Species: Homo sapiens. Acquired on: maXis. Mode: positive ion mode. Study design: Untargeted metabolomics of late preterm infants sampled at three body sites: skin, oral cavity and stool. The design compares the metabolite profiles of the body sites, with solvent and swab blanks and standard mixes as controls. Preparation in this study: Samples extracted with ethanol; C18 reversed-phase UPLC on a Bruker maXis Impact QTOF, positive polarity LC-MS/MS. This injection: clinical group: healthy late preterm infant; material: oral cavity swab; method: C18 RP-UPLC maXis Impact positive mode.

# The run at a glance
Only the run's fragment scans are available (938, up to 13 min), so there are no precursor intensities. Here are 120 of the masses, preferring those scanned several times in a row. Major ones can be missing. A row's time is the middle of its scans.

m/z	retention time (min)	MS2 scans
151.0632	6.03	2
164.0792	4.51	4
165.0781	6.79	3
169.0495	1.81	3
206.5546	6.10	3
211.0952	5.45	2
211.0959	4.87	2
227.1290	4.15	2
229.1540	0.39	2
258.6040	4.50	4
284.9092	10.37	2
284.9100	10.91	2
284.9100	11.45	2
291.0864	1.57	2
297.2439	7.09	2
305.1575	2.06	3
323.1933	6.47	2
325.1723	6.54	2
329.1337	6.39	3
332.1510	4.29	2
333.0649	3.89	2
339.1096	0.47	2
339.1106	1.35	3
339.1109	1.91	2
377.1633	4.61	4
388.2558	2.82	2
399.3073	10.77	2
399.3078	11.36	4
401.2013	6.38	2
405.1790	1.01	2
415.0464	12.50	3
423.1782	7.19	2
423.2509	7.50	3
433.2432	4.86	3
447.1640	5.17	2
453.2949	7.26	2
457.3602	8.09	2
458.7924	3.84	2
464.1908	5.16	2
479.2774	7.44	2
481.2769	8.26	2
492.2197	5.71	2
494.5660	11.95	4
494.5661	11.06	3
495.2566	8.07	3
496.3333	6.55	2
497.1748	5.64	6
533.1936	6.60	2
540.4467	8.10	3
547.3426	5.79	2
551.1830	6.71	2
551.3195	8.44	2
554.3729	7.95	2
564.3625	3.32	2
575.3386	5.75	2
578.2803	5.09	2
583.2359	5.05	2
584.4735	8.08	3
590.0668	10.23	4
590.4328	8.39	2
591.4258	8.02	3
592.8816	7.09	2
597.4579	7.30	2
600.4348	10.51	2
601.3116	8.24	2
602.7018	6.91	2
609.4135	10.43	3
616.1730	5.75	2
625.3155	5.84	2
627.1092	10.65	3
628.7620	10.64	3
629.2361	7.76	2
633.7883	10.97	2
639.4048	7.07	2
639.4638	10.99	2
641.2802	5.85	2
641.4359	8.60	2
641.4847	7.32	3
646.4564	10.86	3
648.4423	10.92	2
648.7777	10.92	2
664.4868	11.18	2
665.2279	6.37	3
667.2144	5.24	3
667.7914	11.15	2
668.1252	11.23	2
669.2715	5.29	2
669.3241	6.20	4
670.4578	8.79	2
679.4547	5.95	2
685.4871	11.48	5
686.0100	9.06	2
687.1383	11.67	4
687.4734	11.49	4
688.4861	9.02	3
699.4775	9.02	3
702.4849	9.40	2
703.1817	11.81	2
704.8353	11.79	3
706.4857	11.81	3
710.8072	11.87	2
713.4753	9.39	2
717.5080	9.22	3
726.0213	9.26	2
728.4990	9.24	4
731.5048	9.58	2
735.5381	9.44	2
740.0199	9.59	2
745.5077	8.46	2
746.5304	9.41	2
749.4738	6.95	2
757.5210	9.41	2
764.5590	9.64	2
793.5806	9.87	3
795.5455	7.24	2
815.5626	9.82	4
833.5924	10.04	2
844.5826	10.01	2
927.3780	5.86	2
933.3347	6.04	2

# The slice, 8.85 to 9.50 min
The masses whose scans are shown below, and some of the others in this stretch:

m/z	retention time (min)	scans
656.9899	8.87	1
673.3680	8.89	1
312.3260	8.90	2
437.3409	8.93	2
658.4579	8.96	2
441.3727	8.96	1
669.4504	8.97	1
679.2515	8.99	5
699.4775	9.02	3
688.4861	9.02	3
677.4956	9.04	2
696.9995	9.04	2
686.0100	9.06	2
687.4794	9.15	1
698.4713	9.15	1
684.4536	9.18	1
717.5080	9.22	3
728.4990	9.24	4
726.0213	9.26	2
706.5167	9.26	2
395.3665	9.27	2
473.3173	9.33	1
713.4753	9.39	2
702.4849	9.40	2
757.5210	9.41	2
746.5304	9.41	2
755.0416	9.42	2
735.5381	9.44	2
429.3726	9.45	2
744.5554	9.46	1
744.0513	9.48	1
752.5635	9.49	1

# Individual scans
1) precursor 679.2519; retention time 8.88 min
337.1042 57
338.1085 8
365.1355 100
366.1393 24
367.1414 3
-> Ranked ion formulas (unconfirmed): C40H39O10+ 0.13.

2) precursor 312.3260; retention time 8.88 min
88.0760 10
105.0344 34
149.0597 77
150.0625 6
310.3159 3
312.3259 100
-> Ion formula C20H42NO+; adduct and structure open. A better scan would help confirm this.

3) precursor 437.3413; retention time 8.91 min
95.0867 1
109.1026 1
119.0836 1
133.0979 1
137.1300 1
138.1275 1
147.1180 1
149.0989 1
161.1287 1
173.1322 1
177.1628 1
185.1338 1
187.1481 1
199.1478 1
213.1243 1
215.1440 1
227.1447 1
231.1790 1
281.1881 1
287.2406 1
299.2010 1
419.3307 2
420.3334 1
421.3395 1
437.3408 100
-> Best ion formula, uncertain: C30H45O2+. (p = 0.70).
Peak formulas, by exact mass:
437.3408: C30H45O2+ precursor
419.3307: C30H43O+ (H2O lost)
299.2010: C20H27O2+ (C10H18 lost)
287.2406: C20H31O+ (C10H14O lost)
281.1881: C20H25O+ (C10H20O lost)
227.1447: C16H19O+
215.1440: C15H19O+
199.1478: C15H19+
187.1481: C14H19+
185.1338: C14H17+
177.1628: C13H21+
173.1322: C13H17+
147.1180: C11H15+
109.1026: C8H13+
95.0867: C7H11+

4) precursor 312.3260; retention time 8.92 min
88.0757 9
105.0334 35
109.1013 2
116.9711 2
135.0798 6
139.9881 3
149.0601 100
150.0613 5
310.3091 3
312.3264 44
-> Ion formula C20H42NO+; adduct and structure open. A better scan would help confirm this. Much of the strong signal is not assigned to this ion.

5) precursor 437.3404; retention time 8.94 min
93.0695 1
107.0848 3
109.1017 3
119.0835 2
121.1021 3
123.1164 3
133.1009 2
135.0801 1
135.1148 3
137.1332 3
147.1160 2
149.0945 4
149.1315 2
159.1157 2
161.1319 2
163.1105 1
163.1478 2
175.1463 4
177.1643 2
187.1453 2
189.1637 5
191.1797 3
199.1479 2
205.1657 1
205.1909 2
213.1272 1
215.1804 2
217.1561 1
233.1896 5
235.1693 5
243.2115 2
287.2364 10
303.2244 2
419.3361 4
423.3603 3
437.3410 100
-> Likely formula C30H44O2 ([M+H]+, ion C30H45O2+). A better scan would help confirm this. (p = 0.70).
Chance of each structure for C30H44O2 [M+H]+:
CC1CCC2(C)CCC3(C)C(=CC(=O)C4C5(C)C=CC(=O)C(C)(C)C5CCC43C)C2C1C (in silico): 0.10
CC1(C)CCC2(C)CCC3(C)C(=CC(=O)C4C5(C)C=CC(=O)C(C)(C)C5CCC43C)C2C1 (in silico): 0.09
other: 0.81
Peak formulas, by exact mass:
437.3410: C30H45O2+ precursor
419.3361: C30H43O+ (H2O lost)
287.2364: C20H31O+ (C10H14O lost)
243.2115: C18H27+ (C12H18O2 lost)
235.1693: C15H23O2+
233.1896: C16H25O+
215.1804: C16H23+
213.1272: C15H17O+
199.1479: C15H19+
191.1797: C14H23+
189.1637: C14H21+
177.1643: C13H21+
163.1478: C12H19+
163.1105: C11H15O+
161.1319: C12H17+
159.1157: C12H15+
149.1315: C11H17+
149.0945: C10H13O+
147.1160: C11H15+
137.1332: C10H17+
135.0801: C9H11O+
133.1009: C10H13+
123.1164: C9H15+
121.1021: C9H13+
109.1017: C8H13+
107.0848: C8H11+
93.0695: C7H9+

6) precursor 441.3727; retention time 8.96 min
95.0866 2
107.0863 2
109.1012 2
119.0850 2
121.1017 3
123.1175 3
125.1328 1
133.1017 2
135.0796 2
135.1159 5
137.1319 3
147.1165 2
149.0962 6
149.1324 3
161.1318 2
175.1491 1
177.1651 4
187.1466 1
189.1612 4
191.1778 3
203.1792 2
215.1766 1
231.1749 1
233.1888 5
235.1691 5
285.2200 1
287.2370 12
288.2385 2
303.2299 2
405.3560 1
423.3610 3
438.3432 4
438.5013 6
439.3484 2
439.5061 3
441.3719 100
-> Likely 11-oxo-alpha-amyrin, CC1CCC2(C)CCC3(C)C(=CC(=O)C4C5(C)CCC(O)C(C)(C)C5CCC43C)C2C1C or a close isomer (C30H48O2, [M+H]+). (p = 0.80). Class: Prenol lipids.
Chance of each structure for C30H48O2 [M+H]+:
11-oxo-alpha-amyrin, CC1CCC2(C)CCC3(C)C(=CC(=O)C4C5(C)CCC(O)C(C)(C)C5CCC43C)C2C1C: 0.21
11-oxo-beta-amyrin, CC1(C)CCC2(C)CCC3(C)C(=CC(=O)C4C5(C)CCC(O)C(C)(C)C5CCC43C)C2C1: 0.15
other: 0.64
Peak formulas, by exact mass:
441.3719: C30H49O2+ precursor
423.3610: C30H47O+ (H2O lost)
405.3560: C30H45+ (2 H2O lost)
303.2299: C20H31O2+ (C10H18 lost)
287.2370: C20H31O+ (C10H18O lost)
285.2200: C20H29O+ (C10H20O lost)
235.1691: C15H23O2+
233.1888: C16H25O+
231.1749: C16H23O+
203.1792: C15H23+
191.1778: C14H23+
187.1466: C14H19+
177.1651: C13H21+
175.1491: C13H19+
161.1318: C12H17+
149.1324: C11H17+
149.0962: C10H13O+
147.1165: C11H15+
137.1319: C10H17+
135.1159: C10H15+
135.0796: C9H11O+
133.1017: C10H13+
125.1328: C9H17+
123.1175: C9H15+
121.1017: C9H13+
119.0850: C9H11+
109.1012: C8H13+
107.0863: C8H11+
95.0866: C7H11+

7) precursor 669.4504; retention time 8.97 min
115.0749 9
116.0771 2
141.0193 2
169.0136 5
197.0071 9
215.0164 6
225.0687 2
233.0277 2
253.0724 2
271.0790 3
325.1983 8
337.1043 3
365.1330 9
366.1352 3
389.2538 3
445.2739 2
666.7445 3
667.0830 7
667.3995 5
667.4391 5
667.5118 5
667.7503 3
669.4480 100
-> Best ion formula, uncertain: C35H67NaO8P+. Another ion of the same compound would help confirm this.

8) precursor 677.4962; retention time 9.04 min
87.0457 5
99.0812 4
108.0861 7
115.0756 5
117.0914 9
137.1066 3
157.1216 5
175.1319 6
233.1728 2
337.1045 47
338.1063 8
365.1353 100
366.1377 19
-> Small ions: 87.0457 C4H7O2+. Ranked ion formulas (unconfirmed): C38H70NaO8+ 0.18.

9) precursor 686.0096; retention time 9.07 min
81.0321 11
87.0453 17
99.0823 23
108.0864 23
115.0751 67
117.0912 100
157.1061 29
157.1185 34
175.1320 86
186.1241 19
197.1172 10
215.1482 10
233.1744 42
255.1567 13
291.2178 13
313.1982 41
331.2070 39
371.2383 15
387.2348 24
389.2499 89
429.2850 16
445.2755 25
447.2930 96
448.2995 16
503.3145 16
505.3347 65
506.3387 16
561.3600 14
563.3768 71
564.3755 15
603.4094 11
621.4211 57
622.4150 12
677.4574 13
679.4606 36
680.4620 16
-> Small ions: 99.0823 C6H11O+, 87.0453 C4H7O2+.

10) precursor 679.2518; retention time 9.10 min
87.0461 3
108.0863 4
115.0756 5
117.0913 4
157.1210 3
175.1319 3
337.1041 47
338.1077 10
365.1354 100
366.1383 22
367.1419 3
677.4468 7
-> Ranked ion formulas (unconfirmed): C40H39O10+ 0.23.

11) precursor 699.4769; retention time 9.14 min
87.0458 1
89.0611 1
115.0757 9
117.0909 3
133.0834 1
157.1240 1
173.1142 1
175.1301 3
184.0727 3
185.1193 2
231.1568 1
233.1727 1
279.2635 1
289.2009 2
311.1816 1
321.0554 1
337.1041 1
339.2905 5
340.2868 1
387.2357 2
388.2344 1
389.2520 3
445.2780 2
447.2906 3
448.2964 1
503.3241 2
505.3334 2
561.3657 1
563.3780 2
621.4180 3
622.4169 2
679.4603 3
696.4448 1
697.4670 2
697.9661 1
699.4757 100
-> Small ions: 89.0611 C4H9O2+, 87.0458 C4H7O2+.

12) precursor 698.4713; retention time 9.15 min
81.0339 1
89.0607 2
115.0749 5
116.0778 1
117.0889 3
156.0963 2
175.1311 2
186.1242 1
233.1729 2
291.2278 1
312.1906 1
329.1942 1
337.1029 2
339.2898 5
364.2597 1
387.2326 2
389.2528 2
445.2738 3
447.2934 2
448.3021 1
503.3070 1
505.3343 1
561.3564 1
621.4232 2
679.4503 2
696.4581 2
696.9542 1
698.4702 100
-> A weak lead: PC 30:4, C38H68NO8P, [M+H]+. A better scan would help confirm this. (p = 0.67).
Peak formulas, by exact mass:
698.4702: C38H69NO8P+ precursor
561.3564: C29H54O8P+ (C9H15N lost)
505.3343: C26H50O7P+ (C12H19NO lost)
445.2738: C23H42O6P+
387.2326: C20H36O5P+
364.2597: C18H39NO4P+
339.2898: C21H39O3+
233.1729: C12H25O4+
115.0749: C6H11O2+
81.0339: C5H5O+

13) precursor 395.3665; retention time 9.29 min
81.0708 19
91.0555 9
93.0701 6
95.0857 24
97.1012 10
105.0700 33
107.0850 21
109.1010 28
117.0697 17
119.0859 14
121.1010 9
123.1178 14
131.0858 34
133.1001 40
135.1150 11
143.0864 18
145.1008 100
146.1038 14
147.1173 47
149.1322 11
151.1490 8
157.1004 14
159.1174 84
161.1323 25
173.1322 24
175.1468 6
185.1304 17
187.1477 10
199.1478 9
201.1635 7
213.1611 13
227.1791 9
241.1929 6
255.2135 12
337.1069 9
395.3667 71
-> Best ion formula, uncertain: C29H47+. (p = 0.88).
Chance of each structure:
Ikshusterol, CCC(CCC(C)C1CCC2C3C(O)C=C4CC(O)CCC4(C)C3CCC12C)C(C)C as [M+H-2H2O]+: 0.19
Stigmast-4-ene-3,6-diol, CCC(CCC(C)C1CCC2C3CC(O)C4=CC(O)CCC4(C)C3CCC12C)C(C)C as [M+H-2H2O]+: 0.04
CCC(CCC(C)C1CCC2C3C=CC4=CC=CCC4(C)C3CCC12C)C(C)C as [M+H]+: 0.04
other: 0.73
Peak formulas, by exact mass:
395.3667: C29H47+ precursor
255.2135: C19H27+ (C10H20 lost)
241.1929: C18H25+ (C11H22 lost)
227.1791: C17H23+ (C12H24 lost)
201.1635: C15H21+ (C14H26 lost)
199.1478: C15H19+ (C14H28 lost)
187.1477: C14H19+
175.1468: C13H19+
173.1322: C13H17+
161.1323: C12H17+
159.1174: C12H15+
157.1004: C12H13+
151.1490: C11H19+
149.1322: C11H17+
147.1173: C11H15+
145.1008: C11H13+
143.0864: C11H11+
133.1001: C10H13+
131.0858: C10H11+
123.1178: C9H15+
121.1010: C9H13+
119.0859: C9H11+
117.0697: C9H9+
109.1010: C8H13+
107.0850: C8H11+
105.0700: C8H9+
97.1012: C7H13+
95.0857: C7H11+
93.0701: C7H9+
91.0555: C7H7+
81.0708: C6H9+

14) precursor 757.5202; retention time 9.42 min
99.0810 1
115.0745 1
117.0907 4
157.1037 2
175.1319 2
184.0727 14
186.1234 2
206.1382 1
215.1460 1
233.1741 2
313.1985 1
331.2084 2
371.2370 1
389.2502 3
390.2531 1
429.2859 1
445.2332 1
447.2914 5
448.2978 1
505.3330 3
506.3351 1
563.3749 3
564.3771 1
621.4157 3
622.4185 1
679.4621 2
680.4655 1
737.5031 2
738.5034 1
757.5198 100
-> Best ion formula, uncertain: C42H75N2NaO6P+. Another ion of the same compound would help confirm this. (p = 0.83).
Peak formulas, by exact mass:
757.5198: C42H75N2NaO6P+ precursor
215.1460: C15H19O+
175.1319: C9H19O3+
117.0907: C6H13O2+
115.0745: C6H11O2+
99.0810: C6H11O+

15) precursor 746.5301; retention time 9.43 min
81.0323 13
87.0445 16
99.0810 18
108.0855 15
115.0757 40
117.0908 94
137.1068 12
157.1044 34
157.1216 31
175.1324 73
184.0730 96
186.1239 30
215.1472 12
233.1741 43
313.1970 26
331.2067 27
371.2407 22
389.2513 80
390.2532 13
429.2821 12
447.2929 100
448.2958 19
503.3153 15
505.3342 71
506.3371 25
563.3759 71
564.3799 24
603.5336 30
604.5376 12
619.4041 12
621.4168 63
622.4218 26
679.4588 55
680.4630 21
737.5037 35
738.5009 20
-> Small ions: 87.0445 C4H7O2+. Ranked ion formulas (unconfirmed): C40H77NO9P+ 0.18.

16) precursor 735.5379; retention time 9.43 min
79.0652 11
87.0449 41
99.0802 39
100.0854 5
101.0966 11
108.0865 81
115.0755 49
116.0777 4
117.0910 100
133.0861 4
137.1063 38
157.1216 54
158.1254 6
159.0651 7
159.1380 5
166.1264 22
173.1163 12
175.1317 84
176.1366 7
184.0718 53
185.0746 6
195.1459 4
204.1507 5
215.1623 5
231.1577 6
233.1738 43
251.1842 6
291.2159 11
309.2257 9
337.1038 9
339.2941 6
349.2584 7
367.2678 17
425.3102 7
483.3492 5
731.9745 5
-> Best ion formula, uncertain: C42H76N2O6P+. A better scan would help confirm this. (p = 0.78).
Peak formulas, by exact mass:
367.2678: C25H35O2+
215.1623: C12H23O3+
184.0718: C5H15NO4P+
175.1317: C9H19O3+
173.1163: C9H17O3+
159.1380: C9H19O2+
157.1216: C9H17O2+
137.1063: C8H13N2+
117.0910: C6H13O2+
115.0755: C6H11O2+
101.0966: C6H13O+
99.0802: C6H11O+
87.0449: C4H7O2+

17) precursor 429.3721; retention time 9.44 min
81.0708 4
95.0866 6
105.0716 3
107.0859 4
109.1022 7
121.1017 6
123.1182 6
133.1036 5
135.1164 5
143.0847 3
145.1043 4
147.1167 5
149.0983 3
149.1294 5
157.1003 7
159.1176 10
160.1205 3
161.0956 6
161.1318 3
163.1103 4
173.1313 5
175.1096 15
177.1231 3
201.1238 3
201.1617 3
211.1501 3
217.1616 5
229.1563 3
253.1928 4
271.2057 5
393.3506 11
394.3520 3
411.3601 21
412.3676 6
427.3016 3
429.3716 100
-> [M+H]+ of C29H48O2; a weak lead is CCC(CCC(C)C1CCC2C3C(=O)C=C4CC(O)CCC4(C)C3CCC12C)C(C)C or something close to it. (p = 0.50). Class: Steroids and steroid derivatives.
Chance of each structure for C29H48O2 [M+H]+:
CCC(CCC(C)C1CCC2C3C(=O)C=C4CC(O)CCC4(C)C3CCC12C)C(C)C: 0.24
6alpha-hydroxystigmast-4-en-3-one, CCC(CCC(C)C1CCC2C3CC(O)C4=CC(=O)CCC4(C)C3CCC12C)C(C)C: 0.10
CCC(CCC(C)C1CCC2C3C(C=O)=C4CC(O)CCC4(C)C3CCC12C)C(C)C: 0.05
other: 0.61
Peak formulas, by exact mass:
429.3716: C29H49O2+ precursor
411.3601: C29H47O+ (H2O lost)
393.3506: C29H45+ (2 H2O lost)
271.2057: C19H27O+ (C10H22O lost)
217.1616: C15H21O+
211.1501: C16H19+
173.1313: C13H17+
163.1103: C11H15O+
161.1318: C12H17+
161.0956: C11H13O+
159.1176: C12H15+
157.1003: C12H13+
149.0983: C10H13O+
147.1167: C11H15+
143.0847: C11H11+
135.1164: C10H15+
123.1182: C9H15+
121.1017: C9H13+
109.1022: C8H13+
107.0859: C8H11+
105.0716: C8H9+
95.0866: C7H11+
81.0708: C6H9+

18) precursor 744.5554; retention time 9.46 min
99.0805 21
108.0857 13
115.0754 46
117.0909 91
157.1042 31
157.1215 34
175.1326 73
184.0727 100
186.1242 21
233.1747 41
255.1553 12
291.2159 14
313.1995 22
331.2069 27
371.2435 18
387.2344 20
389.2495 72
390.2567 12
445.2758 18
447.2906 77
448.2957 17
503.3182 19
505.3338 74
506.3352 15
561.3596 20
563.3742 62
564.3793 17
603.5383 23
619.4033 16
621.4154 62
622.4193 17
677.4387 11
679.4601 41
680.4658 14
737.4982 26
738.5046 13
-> Best ion formula, uncertain: C41H79NO8P+. (p = 0.75). Class: Glycerophospholipids.
Peak formulas, by exact mass:
603.5383: C39H71O4+ (C2H8NO4P lost)
563.3742: C29H56O8P+ (C12H23N lost)
561.3596: C29H54O8P+ (C12H25N lost)
505.3338: C26H50O7P+
503.3182: C26H48O7P+
447.2906: C23H44O6P+
313.1995: C17H29O5+
291.2159: C15H31O5+
233.1747: C12H25O4+
184.0727: C5H15NO4P+
175.1326: C9H19O3+
157.1215: C9H17O2+
117.0909: C6H13O2+
115.0754: C6H11O2+
99.0805: C6H11O+

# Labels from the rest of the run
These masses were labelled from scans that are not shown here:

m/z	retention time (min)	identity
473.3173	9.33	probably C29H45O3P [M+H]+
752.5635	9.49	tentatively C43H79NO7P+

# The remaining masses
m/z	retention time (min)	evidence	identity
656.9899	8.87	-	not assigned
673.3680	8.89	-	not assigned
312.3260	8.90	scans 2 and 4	probably C20H42NO+
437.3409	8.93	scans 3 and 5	probably C30H44O2 [M+H]+
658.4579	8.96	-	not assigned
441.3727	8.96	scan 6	likely 11-oxo-alpha-amyrin or an isomer, C30H48O2 [M+H]+
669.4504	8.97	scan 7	tentatively C35H67NaO8P+
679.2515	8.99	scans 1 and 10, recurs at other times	not assigned (perhaps background, or a peak's tail)
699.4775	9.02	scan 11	not assigned
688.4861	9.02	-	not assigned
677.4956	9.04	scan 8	not assigned
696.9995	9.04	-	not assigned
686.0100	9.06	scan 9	not assigned
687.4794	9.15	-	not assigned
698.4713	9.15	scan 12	tentatively PC 30:4, C38H68NO8P [M+H]+
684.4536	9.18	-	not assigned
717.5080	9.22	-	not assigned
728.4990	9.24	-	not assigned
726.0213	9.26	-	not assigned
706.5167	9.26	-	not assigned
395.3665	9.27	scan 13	tentatively C29H47+
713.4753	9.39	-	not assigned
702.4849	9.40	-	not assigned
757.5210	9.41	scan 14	tentatively C42H75N2NaO6P+
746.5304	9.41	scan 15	not assigned
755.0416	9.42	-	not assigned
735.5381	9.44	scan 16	tentatively C42H76N2O6P+
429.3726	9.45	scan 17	tentatively CCC(CCC(C)C1CCC2C3C(=O)C=C4CC(O)CCC4(C)C3CCC12C)C(C)C or an isomer, C29H48O2 [M+H]+
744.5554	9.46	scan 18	tentatively C41H79NO8P+
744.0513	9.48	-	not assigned